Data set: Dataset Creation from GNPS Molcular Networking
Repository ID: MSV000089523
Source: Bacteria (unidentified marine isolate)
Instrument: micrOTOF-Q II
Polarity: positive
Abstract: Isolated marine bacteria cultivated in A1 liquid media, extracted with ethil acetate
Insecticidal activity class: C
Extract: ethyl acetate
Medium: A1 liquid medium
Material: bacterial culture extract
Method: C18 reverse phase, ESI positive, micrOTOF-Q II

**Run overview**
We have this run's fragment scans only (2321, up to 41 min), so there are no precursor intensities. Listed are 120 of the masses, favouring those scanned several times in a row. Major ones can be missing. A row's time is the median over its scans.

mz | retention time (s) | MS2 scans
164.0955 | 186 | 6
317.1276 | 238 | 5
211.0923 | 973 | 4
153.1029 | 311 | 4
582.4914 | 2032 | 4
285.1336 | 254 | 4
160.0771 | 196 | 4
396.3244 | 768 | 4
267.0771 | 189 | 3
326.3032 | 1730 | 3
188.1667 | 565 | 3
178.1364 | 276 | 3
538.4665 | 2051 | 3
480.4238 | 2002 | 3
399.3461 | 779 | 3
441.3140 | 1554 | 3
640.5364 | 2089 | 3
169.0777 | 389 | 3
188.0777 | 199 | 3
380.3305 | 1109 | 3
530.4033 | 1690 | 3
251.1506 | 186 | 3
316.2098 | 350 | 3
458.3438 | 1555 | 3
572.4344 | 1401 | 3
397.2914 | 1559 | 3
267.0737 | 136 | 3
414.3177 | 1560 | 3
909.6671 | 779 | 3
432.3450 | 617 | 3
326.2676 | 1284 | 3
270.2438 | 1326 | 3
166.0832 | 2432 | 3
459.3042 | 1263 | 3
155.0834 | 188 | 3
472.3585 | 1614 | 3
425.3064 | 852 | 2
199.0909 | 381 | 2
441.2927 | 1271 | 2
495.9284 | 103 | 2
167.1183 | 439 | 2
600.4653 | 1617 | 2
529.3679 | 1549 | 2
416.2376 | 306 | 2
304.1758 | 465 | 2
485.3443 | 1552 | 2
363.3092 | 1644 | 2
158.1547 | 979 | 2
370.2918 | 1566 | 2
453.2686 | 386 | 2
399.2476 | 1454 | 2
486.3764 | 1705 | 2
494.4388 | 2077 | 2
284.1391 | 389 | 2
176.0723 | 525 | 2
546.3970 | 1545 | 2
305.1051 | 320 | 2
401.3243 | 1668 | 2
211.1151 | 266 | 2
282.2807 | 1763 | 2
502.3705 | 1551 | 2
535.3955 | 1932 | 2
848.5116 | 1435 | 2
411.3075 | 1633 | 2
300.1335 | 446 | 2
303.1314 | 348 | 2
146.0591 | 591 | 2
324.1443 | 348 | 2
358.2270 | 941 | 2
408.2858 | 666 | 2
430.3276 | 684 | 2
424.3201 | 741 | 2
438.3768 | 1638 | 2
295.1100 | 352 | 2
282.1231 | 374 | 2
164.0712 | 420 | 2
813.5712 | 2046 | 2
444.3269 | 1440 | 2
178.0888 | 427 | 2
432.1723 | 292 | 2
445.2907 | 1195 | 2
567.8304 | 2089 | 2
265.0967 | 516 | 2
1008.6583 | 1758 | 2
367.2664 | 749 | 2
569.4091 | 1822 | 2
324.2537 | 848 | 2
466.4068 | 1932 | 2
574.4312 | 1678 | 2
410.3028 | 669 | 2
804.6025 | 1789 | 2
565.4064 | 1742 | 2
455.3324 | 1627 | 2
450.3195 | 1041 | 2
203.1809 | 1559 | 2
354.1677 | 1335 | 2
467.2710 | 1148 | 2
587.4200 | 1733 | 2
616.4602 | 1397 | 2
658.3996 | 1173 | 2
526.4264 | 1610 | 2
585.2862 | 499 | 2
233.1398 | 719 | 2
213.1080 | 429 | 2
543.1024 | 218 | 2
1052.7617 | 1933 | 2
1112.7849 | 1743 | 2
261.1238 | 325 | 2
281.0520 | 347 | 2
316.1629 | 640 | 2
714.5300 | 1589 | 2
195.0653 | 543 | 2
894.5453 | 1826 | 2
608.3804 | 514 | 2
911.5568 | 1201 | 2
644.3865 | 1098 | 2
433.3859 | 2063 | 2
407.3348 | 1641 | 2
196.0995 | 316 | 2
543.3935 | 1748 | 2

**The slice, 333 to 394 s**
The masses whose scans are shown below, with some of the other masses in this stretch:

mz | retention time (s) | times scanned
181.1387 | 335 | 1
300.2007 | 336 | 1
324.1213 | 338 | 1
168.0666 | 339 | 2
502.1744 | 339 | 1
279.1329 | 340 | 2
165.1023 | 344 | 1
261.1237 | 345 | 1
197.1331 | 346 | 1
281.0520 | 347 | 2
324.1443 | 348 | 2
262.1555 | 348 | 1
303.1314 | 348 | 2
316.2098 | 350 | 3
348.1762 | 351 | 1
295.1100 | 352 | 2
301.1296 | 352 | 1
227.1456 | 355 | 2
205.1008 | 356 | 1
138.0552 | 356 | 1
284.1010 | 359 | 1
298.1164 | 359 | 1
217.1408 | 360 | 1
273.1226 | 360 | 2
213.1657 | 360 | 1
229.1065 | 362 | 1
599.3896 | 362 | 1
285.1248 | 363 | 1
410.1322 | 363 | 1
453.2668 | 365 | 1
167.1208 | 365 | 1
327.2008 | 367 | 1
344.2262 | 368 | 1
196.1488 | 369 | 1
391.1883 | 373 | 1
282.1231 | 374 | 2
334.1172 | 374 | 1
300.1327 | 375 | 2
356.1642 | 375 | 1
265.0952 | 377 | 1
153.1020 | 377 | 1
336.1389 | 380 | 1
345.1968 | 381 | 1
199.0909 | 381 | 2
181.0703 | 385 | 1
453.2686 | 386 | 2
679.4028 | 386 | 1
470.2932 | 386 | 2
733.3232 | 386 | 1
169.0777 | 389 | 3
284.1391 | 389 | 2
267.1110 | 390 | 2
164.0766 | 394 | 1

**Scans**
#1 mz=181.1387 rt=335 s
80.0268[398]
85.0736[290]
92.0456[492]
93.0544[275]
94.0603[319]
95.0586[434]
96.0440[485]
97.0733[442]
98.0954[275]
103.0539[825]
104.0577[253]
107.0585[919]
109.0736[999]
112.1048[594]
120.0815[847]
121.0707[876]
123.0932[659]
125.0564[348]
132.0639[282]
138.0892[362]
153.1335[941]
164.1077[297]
Unassigned.

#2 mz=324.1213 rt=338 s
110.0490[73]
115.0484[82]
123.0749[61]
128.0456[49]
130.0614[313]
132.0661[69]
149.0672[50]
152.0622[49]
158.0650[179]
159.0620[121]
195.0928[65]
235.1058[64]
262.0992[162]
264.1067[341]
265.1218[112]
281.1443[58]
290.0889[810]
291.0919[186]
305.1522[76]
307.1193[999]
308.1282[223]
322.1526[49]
Best ion formula, uncertain: C17H19NNaO4+.
Peaks:
- 128.0456 C7H7NNa+ loss of C10H12O4
- 130.0614 C7H9NNa+ loss of C10H10O4
- 159.0620 C5H12NaO4+ loss of C12H7N
- 235.1058 C15H16NaO+ loss of C2H3NO3
- 265.1218 C16H18NaO2+ loss of CHNO2

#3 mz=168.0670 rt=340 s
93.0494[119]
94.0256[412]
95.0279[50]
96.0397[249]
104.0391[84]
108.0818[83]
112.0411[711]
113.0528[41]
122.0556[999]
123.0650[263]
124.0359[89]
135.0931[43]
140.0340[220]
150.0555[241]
Neutral losses: H2O to 150.0555, C2H4 to 140.0340. Fragments with one fitting formula: 108.0818 C7H10N+.

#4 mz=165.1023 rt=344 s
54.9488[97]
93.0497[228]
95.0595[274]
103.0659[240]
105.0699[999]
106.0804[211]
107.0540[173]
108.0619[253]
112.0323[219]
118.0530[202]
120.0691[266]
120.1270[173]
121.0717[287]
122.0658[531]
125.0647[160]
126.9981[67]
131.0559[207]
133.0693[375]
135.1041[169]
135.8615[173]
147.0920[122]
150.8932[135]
Likely formula C9H12N2O ([M+H]+, ion C9H13N2O+). Much of the strong signal is not assigned to this ion.

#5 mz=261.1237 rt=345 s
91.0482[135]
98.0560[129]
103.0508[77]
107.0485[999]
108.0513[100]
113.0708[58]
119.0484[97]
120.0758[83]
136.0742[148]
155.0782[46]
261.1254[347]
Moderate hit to cyclo(tyrosyl-prolyl), O=C1C(Cc2ccc(O)cc2)N=C(O)C2CCCN12; C14H16N2O3 as [M+H]+. The formula is firmer than the structure. Compound class: Carboxylic acids and derivatives.
Peaks:
- 107.0485 C7H7O+ loss of C7H10N2O2
- 113.0708 C5H9N2O+ loss of C9H8O2
- 119.0484 C8H7O+ loss of C6H10N2O2
- 136.0742 C8H10NO+ loss of C6H7NO2

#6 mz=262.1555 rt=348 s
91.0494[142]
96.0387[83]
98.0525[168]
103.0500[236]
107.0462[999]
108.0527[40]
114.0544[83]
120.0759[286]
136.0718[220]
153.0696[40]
Formula candidates: C14H20N3O2+ 0.30.

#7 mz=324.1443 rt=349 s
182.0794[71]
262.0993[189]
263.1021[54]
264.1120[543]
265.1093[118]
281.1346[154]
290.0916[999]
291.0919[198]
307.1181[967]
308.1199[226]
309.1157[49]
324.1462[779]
Neutral losses: NH3 to 307.1181, HNCO to 281.1346.

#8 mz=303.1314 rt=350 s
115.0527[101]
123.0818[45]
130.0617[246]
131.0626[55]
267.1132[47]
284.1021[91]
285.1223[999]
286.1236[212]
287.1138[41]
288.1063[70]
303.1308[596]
Formula candidates: C16H19N2O4+ 0.25.

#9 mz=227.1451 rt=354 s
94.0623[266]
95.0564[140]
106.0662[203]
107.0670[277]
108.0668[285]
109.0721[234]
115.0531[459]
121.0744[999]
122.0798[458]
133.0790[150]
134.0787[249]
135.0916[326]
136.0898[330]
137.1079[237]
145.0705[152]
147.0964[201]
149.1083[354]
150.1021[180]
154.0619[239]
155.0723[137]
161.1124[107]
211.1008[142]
Unassigned.

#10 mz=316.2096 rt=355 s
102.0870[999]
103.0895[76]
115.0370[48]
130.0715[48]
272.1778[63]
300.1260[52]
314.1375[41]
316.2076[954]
Best ion formula, uncertain: C16H30NO5+. This scan alone may not settle the call.

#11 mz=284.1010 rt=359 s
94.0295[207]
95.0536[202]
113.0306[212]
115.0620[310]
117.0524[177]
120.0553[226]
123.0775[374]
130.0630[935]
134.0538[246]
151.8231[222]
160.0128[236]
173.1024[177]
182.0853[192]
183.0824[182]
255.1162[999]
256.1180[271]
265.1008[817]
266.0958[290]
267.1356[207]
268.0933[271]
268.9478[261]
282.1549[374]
Fragments with one fitting formula: 117.0524 C5H9O3+.

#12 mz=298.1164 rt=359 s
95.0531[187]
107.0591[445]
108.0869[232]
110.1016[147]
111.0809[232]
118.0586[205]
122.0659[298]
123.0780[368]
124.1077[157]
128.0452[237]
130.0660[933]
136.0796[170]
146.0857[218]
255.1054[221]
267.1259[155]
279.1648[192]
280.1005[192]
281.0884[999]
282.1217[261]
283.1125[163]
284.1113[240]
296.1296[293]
Neutral losses: NH3 to 281.0884.

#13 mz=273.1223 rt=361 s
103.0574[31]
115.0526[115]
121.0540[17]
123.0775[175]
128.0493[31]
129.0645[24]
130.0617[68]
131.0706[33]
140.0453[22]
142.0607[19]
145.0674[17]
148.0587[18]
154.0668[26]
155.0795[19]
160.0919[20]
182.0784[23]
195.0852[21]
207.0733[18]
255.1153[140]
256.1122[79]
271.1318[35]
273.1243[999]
Best ion formula, uncertain: C15H17N2O3+. This scan alone may not settle the call.
Peaks:
- 115.0526 C9H7+ loss of C6H10N2O3
- 123.0775 C3H11N2O3+ loss of C12H6
- 128.0493 C9H6N+ loss of C6H11NO3
- 129.0645 C5H9N2O2+ loss of C10H8O
- 131.0706 C6H11O3+ loss of C9H6N2
- 155.0795 C7H11N2O2+ loss of C8H6O
- 182.0784 C9H12NO3+ loss of C6H5N
- 207.0733 C10H11N2O3+ loss of C5H6
- 273.1243 C15H17N2O3+ precursor

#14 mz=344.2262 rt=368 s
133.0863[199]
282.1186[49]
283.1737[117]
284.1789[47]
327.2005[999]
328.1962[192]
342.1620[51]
Likely heptaethylene glycol, OCCOCCOCCOCCOCCOCCOCCO (C14H30O8, [M+NH4]+). This scan alone may not settle the call.
Chance of each structure for C14H30O8 [M+NH4]+:
- heptaethylene glycol, OCCOCCOCCOCCOCCOCCOCCO (79%)
- other (21%)
Peaks:
- 133.0863 C6H13O3+
- 283.1737 C12H27O7+ loss of C2H7NO
- 327.2005 C14H31O8+ loss of NH3
- 328.1962 C13H30NO8+ loss of CH4

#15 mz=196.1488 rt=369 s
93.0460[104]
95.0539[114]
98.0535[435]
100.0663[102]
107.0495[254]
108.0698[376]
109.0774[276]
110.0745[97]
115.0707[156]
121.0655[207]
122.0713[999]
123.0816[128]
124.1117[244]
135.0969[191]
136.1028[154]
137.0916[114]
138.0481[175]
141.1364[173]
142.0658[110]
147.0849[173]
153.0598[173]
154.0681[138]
Fragments with one fitting formula: 123.0816 C8H11O+.

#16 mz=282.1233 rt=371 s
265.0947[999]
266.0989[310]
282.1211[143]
The ion is C16H16N3O2+.
Peaks:
- 265.0947 C16H13N2O2+ loss of NH3
- 282.1211 C16H16N3O2+ precursor

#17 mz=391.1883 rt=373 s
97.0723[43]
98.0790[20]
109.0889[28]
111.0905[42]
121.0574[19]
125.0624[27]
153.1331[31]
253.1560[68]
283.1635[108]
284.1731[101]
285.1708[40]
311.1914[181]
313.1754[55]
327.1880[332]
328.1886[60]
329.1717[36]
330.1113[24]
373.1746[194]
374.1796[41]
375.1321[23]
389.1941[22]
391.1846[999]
Formula candidates: C20H27N2O6+ 0.35. Neutral losses: H2O to 373.1746.

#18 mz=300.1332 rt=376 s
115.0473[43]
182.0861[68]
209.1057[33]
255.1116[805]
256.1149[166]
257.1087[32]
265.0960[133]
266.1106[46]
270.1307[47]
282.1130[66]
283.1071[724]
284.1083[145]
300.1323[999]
Likely formula C16H17N3O3 ([M+H]+, ion C16H18N3O3+).
Peaks:
- 209.1057 C14H13N2+ loss of C2H5NO3
- 255.1116 C15H15N2O2+ loss of CH3NO
- 265.0960 C16H13N2O2+ loss of H2O + NH3
- 283.1071 C16H15N2O3+ loss of NH3
- 300.1323 C16H18N3O3+ precursor

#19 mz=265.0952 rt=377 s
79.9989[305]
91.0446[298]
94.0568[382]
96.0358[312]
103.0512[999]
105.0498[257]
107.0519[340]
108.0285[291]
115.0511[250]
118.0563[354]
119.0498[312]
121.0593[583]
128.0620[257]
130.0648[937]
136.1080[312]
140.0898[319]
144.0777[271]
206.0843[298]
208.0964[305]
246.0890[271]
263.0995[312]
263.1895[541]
Best ion formula, uncertain: C16H13N2O2+. Another ion of the same compound would help confirm this.

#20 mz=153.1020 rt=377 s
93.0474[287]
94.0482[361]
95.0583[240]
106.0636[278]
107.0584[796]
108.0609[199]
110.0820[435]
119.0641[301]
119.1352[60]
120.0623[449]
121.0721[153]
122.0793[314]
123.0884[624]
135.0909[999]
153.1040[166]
Best ion formula, uncertain: C8H13N2O+. This spectrum alone may not be enough to confirm it.
Chance of each structure for C8H12N2O [M+H]+:
- 2-(3,6-dimethylpyrazin-2-yl)ethanol, Cc1cnc(C)c(CCO)n1 (22%)
- 2-(5,6-dimethylpyrazin-2-yl)ethanol, Cc1ncc(CCO)nc1C (4%)
- Cc1cnc(CCO)c(C)n1 (in silico) (4%)
- other (70%)
Peaks:
- 95.0583 C5H7N2+ loss of C3H6O
- 106.0636 C7H8N+ loss of CH5NO
- 107.0584 C6H7N2+ loss of C2H6O
- 135.0909 C8H11N2+ loss of H2O

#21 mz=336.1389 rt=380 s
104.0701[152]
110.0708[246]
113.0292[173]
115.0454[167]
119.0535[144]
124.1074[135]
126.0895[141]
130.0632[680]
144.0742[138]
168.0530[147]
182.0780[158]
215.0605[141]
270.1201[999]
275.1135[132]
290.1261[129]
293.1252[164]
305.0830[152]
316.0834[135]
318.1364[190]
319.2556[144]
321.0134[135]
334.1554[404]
Fragments with one fitting formula: 144.0742 C5H10N3O2+, 104.0701 C4H10NO2+.

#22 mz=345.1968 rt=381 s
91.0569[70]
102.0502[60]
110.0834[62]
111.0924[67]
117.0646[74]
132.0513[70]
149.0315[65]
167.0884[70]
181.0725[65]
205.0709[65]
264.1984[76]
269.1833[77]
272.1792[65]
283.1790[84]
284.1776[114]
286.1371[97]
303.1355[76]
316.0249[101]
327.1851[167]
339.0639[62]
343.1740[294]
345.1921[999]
Neutral losses: H2O to 327.1851. Fragments with one fitting formula: 111.0924 C6H11N2+.

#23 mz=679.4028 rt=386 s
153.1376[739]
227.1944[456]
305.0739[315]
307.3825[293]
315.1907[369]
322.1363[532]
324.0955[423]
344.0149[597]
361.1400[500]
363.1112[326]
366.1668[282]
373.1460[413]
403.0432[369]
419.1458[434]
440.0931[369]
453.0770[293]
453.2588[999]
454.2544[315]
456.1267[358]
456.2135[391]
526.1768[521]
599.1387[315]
No confident match or formula.

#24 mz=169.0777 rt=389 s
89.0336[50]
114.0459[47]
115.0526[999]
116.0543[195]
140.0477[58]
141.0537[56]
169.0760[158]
Likely formula C11H8N2 ([M+H]+, ion C11H9N2+). Class: Indoles and derivatives.
Chance of each structure for C11H8N2 [M+H]+:
- Norharman, c1ccc2c(c1)[nH]c1cnccc12 (6%)
- Carboline, c1ccc2c(c1)[nH]c1ncccc12 (5%)
- other (89%)
Peaks:
- 115.0526 C9H7+ loss of C2H2N2
- 140.0477 C10H6N+ loss of CH3N
- 169.0760 C11H9N2+ precursor

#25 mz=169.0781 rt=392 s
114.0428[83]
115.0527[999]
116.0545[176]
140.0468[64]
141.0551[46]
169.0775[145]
Likely formula C11H8N2 ([M+H]+, ion C11H9N2+). Class: Indoles and derivatives.
Chance of each structure for C11H8N2 [M+H]+:
- Norharman, c1ccc2c(c1)[nH]c1cnccc12 (6%)
- Carboline, c1ccc2c(c1)[nH]c1ncccc12 (5%)
- other (89%)
Peaks:
- 115.0527 C9H7+ loss of C2H2N2

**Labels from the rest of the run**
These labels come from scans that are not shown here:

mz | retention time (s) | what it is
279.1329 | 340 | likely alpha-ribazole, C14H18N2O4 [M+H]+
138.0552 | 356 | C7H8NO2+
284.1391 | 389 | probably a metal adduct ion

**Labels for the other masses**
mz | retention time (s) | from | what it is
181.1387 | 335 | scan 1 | unassigned
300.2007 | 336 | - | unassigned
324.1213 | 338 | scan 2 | tentatively C17H19NNaO4+
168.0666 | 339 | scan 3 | unassigned
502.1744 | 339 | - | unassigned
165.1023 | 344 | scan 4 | probably C9H12N2O [M+H]+ (the spectrum may be mixed)
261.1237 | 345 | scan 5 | tentatively cyclo(tyrosyl-prolyl) or an isomer, C14H16N2O3 [M+H]+
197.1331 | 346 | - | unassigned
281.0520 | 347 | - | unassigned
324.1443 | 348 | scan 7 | unassigned
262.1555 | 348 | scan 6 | unassigned
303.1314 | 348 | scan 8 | unassigned
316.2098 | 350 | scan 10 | tentatively C16H30NO5+
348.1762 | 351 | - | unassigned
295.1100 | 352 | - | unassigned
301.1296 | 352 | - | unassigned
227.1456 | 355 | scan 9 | unassigned
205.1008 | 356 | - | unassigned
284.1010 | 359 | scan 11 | unassigned
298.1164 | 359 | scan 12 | unassigned
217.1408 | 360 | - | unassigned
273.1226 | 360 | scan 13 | tentatively C15H17N2O3+
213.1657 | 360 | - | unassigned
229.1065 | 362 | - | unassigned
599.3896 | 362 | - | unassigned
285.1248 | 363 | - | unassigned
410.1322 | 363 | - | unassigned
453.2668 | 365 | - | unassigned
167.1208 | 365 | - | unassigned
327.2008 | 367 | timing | probably [M+H]+ of the molecule that gives 344.2262 (likely heptaethylene glycol), usually a lab contaminant
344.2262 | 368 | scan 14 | likely heptaethylene glycol, C14H30O8 [M+NH4]+, usually a lab contaminant
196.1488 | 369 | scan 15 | unassigned
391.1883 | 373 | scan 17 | unassigned
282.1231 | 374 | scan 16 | C16H16N3O2+
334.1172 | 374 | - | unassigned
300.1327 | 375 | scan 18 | probably C16H17N3O3 [M+H]+
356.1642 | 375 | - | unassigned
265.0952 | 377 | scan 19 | tentatively C16H13N2O2+
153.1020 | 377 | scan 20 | tentatively C8H13N2O+
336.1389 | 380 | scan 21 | unassigned
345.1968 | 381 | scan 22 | unassigned
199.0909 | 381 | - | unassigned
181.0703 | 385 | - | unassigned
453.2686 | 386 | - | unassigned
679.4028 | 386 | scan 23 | unassigned
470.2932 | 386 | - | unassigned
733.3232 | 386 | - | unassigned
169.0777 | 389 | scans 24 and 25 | probably C11H8N2 [M+H]+
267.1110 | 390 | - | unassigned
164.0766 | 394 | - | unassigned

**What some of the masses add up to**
- At 368 s, 2 masses probably come from one molecule, likely heptaethylene glycol (C14H30O8), usually a lab contaminant: 344.2262 [M+NH4]+ and 327.2008 [M+H]+.